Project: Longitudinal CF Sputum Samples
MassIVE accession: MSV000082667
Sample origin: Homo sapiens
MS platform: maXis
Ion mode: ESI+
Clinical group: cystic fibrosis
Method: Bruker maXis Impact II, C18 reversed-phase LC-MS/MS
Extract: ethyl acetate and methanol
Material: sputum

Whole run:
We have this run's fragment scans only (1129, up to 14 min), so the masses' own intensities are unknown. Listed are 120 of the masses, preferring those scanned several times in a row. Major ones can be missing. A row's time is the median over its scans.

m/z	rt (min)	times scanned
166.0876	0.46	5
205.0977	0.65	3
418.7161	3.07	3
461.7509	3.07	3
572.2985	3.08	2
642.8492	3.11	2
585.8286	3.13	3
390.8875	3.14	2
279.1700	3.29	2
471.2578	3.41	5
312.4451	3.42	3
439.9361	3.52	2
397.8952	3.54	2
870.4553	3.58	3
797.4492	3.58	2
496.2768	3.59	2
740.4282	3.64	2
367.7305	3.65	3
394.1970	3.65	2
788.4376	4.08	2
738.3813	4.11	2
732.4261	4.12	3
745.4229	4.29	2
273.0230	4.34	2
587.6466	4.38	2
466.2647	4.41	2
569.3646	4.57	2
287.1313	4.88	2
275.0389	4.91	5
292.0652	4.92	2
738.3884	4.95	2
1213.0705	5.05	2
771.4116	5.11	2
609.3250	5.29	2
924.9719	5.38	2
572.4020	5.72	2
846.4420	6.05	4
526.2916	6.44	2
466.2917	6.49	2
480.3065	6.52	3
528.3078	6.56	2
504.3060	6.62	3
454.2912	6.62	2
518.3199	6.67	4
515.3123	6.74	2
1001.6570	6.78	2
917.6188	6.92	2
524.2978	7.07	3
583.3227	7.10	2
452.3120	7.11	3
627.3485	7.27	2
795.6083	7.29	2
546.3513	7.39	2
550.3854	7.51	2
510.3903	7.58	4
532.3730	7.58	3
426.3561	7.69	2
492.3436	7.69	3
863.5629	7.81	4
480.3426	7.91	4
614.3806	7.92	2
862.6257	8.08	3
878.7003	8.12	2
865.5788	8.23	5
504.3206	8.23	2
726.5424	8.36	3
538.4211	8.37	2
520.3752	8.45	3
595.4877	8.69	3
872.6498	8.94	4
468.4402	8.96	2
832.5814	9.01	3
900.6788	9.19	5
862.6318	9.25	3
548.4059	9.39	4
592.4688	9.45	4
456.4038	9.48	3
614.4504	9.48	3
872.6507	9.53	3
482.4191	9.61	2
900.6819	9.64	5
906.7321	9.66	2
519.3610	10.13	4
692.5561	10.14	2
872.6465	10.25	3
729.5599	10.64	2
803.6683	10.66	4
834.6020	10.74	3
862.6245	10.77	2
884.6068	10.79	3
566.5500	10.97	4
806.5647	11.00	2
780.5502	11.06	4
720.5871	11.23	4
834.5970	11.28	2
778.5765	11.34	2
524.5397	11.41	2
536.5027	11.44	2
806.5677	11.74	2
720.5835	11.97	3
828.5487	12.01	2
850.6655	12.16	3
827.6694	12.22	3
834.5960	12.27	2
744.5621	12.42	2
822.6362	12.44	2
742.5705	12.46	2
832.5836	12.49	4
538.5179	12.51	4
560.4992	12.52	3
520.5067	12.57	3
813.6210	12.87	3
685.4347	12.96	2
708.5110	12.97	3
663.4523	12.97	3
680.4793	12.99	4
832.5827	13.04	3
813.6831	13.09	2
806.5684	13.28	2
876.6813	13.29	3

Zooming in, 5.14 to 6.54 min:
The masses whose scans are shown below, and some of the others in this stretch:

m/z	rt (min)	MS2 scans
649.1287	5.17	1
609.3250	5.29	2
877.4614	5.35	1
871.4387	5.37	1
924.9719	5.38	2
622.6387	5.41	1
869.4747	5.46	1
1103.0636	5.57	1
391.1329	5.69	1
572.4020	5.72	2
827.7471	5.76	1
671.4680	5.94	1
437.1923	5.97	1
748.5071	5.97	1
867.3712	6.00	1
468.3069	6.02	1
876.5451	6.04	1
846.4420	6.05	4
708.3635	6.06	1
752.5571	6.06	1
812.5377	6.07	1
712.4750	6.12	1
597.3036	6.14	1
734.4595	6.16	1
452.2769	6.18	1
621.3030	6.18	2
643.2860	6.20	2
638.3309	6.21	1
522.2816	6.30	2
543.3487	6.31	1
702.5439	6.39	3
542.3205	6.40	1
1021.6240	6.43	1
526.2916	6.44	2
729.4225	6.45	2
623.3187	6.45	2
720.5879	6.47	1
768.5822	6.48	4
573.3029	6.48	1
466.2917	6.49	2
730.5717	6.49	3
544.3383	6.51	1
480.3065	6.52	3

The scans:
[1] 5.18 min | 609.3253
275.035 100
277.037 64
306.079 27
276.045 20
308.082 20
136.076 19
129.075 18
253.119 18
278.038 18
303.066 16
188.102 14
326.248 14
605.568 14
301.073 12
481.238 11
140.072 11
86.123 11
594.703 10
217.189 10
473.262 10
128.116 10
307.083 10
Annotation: Low-mass fragments fit 136.076 C8H10NO+. Possible markers: 136.076 (tyrosine immonium). Formula: undetermined. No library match.

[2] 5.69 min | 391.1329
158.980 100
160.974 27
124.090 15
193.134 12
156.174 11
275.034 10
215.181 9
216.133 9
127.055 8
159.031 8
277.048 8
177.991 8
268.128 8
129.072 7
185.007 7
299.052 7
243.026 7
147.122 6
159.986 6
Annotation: Ion C21H25Cl2N2O+, likely [M+H]+ of C21H24Cl2N2O; structure open. Much of the strong signal is not assigned to this ion.

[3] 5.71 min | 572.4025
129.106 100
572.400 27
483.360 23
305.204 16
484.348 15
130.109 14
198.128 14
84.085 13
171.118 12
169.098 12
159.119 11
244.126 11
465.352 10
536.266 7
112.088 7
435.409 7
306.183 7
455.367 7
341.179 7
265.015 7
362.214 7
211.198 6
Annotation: Composition C28H54N5O7+; not identified further. This scan alone may not settle the call.

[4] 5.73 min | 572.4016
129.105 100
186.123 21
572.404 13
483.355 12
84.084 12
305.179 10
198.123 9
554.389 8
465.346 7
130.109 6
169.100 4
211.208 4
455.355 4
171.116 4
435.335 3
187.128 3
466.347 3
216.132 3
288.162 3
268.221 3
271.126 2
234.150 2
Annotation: Ion C28H54N5O7+, likely [M+H]+ of C28H53N5O7; structure open. Much of the strong signal is not assigned to this ion.

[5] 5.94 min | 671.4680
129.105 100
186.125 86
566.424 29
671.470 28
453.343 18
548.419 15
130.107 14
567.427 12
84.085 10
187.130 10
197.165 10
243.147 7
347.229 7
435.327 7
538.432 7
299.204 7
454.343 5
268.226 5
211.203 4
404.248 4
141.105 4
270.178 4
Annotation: Ion C33H63N6O8+, likely [M+H]+ of C33H62N6O8; structure open. Estimated probability 0.80.
Assigned peaks:
- m/z 671.470 C33H63N6O8+ precursor
- m/z 566.424 C30H56N5O5+ loss of C3H7NO3
- m/z 548.419 C30H54N5O4+ loss of C3H9NO4
- m/z 435.327 C19H43N6O5+
- m/z 347.229 C15H31N4O5+
- m/z 299.204 C9H27N6O5+
- m/z 268.226 C16H30NO2+
- m/z 197.165 C11H21N2O+

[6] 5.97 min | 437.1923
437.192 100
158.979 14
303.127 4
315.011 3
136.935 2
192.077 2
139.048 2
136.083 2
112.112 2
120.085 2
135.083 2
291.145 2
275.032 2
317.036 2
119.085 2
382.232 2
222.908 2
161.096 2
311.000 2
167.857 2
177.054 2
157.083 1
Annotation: Best ion formula, uncertain: C24H30NaO6+. This scan alone may not settle the call.

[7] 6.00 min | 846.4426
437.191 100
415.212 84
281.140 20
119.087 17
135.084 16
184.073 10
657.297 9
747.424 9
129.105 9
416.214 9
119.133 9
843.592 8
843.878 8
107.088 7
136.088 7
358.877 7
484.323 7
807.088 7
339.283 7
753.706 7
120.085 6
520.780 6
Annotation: [2M+NH4]+ of C24H30O6; a weak lead is Austinoneol, C=C1C2(C)CC3=C(C)C4(C=CC(=O)OC4(C)C)CCC3(C)C1(C(=O)OC)C(=O)C2O or something close to it. Another ion of the same compound would help confirm this. Estimated probability 0.50.
Assigned peaks:
- m/z 437.191 C33H25O+
- m/z 415.212 C24H31O6+
- m/z 281.140 C18H19NO2+•

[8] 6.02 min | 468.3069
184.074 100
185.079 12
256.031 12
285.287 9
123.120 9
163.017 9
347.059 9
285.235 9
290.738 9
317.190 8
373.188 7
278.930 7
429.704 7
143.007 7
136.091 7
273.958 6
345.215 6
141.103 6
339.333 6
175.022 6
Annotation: Best ion formula, uncertain: C22H47NO7P+. Estimated probability 0.89. Class: Glycerophospholipids.

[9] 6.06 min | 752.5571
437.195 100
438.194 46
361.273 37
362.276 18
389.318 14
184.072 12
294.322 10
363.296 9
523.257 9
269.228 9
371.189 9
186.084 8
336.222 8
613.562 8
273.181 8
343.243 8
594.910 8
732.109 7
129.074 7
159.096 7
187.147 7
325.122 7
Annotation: Composition C43H79NO7P+; not identified further. Much of the strong signal is not assigned to this ion.

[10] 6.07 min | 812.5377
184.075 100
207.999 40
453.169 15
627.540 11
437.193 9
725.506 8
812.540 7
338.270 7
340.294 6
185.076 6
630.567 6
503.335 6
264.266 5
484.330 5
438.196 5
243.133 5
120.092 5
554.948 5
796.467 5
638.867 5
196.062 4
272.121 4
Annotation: Best ion formula, uncertain: C44H79NO10P+. Estimated probability 0.58.
Assigned peaks:
- m/z 812.540 C44H79NO10P+ precursor
- m/z 184.075 C12H10NO+

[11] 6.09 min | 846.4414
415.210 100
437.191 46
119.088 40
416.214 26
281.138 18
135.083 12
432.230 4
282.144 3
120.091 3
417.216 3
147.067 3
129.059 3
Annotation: Best ion formula, uncertain: C48H64NO12+. Another ion of the same compound would help confirm this. Estimated probability 0.71.
Assigned peaks:
- m/z 437.191 C33H25O+
- m/z 415.210 C24H31O6+
- m/z 281.138 C15H21O5+

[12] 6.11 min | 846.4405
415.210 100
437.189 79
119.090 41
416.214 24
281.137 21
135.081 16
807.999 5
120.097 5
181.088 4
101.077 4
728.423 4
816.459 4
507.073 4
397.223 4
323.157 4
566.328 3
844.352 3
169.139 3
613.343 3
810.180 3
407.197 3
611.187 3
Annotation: Best ion formula, uncertain: C48H64NO12+. Another ion of the same compound would help confirm this. Estimated probability 0.64.
Assigned peaks:
- m/z 437.189 C33H25O+
- m/z 415.210 C24H31O6+
- m/z 281.137 C15H21O5+
- m/z 135.081 C9H11O+

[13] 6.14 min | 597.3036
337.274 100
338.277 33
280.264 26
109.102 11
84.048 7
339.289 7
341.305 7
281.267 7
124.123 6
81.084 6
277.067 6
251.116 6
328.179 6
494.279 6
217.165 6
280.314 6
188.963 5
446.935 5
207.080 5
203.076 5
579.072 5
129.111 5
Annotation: A weak lead: LPI 18:2, C27H49O12P, [M+H]+. This scan alone may not settle the call. Estimated probability 0.54.
Assigned peaks:
- m/z 341.305 C21H41O3+
- m/z 339.289 C21H39O3+
- m/z 337.274 C21H37O3+
- m/z 277.067 C7H18O9P+
- m/z 207.080 C15H11O+
- m/z 109.102 C8H13+

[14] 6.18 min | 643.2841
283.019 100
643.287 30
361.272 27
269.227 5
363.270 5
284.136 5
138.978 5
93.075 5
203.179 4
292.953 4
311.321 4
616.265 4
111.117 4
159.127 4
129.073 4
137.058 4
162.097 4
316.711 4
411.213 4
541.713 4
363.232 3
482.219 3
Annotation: Likely the lipid LPI 20:4 (C29H49O12P, [M+Na]+). Estimated probability 0.75.
Assigned peaks:
- m/z 643.287 C29H49NaO12P+ precursor
- m/z 269.227 C20H29+
- m/z 203.179 C15H23+
- m/z 138.978 C2H4O5P+

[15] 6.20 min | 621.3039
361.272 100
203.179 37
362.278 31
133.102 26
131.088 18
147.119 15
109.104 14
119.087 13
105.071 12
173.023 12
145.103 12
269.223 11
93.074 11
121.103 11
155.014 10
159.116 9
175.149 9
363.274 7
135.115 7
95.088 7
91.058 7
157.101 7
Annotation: Comes out with scan 14, and the two masses fit one molecule, C29H49O12P, as [M+Na]+ there and [M+H]+ here. That would make the ion C29H50O12P+.

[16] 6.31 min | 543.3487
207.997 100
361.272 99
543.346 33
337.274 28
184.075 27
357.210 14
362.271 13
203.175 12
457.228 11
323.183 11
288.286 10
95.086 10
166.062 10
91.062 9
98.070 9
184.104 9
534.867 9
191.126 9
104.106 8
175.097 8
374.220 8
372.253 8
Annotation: Best ion formula, uncertain: C25H47N6O7+. This spectrum alone may not be enough to confirm it. Estimated probability 0.56.
Assigned peaks:
- m/z 543.346 C25H47N6O7+ precursor
- m/z 337.274 C21H37O3+
- m/z 203.175 C10H23N2O2+
- m/z 184.075 C12H10NO+
- m/z 104.106 C5H14NO+

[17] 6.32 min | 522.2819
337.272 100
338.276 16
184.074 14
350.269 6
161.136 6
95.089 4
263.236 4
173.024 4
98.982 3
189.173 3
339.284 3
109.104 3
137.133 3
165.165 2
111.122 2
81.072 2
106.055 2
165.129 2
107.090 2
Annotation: Composition C24H45NO9P+; not identified further. Estimated probability 0.94. Class: Glycerophospholipids. This scan alone may not settle the call.
Assigned peaks:
- m/z 350.269 C21H36NO3+ loss of C3H9O6P
- m/z 337.272 C21H37O3+ loss of C3H8NO6P

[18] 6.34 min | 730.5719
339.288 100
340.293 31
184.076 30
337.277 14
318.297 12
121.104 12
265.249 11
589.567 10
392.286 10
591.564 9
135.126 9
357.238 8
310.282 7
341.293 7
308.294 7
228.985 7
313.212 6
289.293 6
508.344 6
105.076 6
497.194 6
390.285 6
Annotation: Ion C41H81NO7P+, likely [M+H]+ of C41H80NO7P; structure open. Estimated probability 0.81. Class: Glycerophospholipids.
Assigned peaks:
- m/z 589.567 C36H78O3P+ loss of C5H3NO4
- m/z 357.238 C16H38O6P+
- m/z 339.288 C21H39O3+
- m/z 337.277 C24H35N+•
- m/z 313.212 C14H34O5P+
- m/z 308.294 C20H38NO+

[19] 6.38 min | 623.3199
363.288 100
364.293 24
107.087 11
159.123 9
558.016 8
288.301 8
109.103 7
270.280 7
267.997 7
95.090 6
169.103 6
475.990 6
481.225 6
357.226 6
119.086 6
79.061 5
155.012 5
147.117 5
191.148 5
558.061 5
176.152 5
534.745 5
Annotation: A weak lead: LPI 20:3, C29H51O12P, [M+H]+. This scan alone may not settle the call. Estimated probability 0.54.
Assigned peaks:
- m/z 363.288 C23H39O3+
- m/z 357.226 C19H33O6+
- m/z 147.117 C11H15+
- m/z 119.086 C9H11+

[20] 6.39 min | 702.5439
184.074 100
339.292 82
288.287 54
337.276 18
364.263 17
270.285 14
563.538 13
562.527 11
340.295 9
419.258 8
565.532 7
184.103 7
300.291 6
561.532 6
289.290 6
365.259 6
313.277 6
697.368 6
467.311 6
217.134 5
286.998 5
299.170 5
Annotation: Best ion formula, uncertain: C39H77NO7P+. Estimated probability 0.87. Class: Glycerophospholipids. This scan alone may not settle the call.
Assigned peaks:
- m/z 563.538 C37H71O3+ loss of C2H6NO4P
- m/z 561.532 C34H74O3P+ loss of C5H3NO4
- m/z 467.311 C23H48O7P+
- m/z 364.263 C25H34NO+
- m/z 339.292 C24H37N+•
- m/z 337.276 C24H35N+•
- m/z 184.074 C5H15NO4P+

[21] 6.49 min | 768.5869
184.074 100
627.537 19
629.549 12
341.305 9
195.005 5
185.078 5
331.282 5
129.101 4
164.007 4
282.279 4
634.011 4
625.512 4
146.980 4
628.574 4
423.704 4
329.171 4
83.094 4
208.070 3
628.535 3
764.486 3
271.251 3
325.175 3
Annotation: Best ion formula, uncertain: C44H83NO7P+.

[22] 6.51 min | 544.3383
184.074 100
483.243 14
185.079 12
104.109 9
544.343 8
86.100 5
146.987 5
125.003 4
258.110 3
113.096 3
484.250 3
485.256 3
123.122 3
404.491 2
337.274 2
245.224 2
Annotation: Ion C28H51NO7P+, likely [M+H]+ of C28H50NO7P; structure open. This scan alone may not settle the call. Estimated probability 0.83.
Assigned peaks:
- m/z 544.343 C28H51NO7P+ precursor
- m/z 184.074 C5H15NO4P+

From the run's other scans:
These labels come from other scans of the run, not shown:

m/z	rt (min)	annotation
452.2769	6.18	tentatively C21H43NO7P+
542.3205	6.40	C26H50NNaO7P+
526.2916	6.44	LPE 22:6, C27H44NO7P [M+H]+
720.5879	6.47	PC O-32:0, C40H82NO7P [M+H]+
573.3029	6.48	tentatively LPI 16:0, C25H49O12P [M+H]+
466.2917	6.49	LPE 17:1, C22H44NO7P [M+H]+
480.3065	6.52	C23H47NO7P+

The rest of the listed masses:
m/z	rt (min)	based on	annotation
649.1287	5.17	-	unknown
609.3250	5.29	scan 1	unknown
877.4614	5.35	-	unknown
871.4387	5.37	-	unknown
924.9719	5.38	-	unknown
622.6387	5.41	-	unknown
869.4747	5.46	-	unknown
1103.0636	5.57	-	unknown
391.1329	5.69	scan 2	probably C21H24Cl2N2O [M+H]+ (the spectrum may be mixed)
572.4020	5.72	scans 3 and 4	probably C28H53N5O7 [M+H]+ (the spectrum may be mixed)
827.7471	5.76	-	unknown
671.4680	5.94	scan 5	probably C33H62N6O8 [M+H]+
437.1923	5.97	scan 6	tentatively C24H30NaO6+
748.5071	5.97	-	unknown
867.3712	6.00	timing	probably [2M+K]+ of the molecule that gives 846.4420 (tentatively Austinoneol or an isomer)
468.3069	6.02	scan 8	tentatively C22H47NO7P+
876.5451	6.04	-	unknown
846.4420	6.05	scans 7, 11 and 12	tentatively Austinoneol or an isomer, C24H30O6 [2M+NH4]+
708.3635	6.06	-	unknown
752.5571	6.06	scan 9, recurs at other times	probably C43H79NO7P+ (the spectrum may be mixed) (perhaps background, or a peak's tail)
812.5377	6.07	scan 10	tentatively C44H79NO10P+
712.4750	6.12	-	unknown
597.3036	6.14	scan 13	tentatively LPI 18:2, C27H49O12P [M+H]+
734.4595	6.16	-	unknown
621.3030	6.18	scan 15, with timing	probably [M+H]+ of the molecule that gives 643.2860 (likely LPI 20:4)
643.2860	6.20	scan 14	likely LPI 20:4, C29H49O12P [M+Na]+
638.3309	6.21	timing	probably [M+NH4]+ of the molecule that gives 643.2860 (likely LPI 20:4)
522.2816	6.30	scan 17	probably C24H45NO9P+
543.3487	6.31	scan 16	tentatively C25H47N6O7+
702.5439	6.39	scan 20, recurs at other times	tentatively C39H77NO7P+ (perhaps background, or a peak's tail)
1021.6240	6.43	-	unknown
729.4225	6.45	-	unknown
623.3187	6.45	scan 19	tentatively LPI 20:3, C29H51O12P [M+H]+
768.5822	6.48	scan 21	tentatively C44H83NO7P+
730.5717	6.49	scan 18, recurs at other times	probably C41H80NO7P [M+H]+ (perhaps background, or a peak's tail)
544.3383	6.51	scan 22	probably C28H50NO7P [M+H]+

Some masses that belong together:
- At 6.05 min, 2 masses probably come from one molecule, tentatively Austinoneol or an isomer (C24H30O6): 846.4420 [2M+NH4]+ and 867.3712 [2M+K]+.
- At 6.20 min, 3 masses probably come from one molecule, likely LPI 20:4 (C29H49O12P): 643.2860 [M+Na]+, 621.3030 [M+H]+ and 638.3309 [M+NH4]+.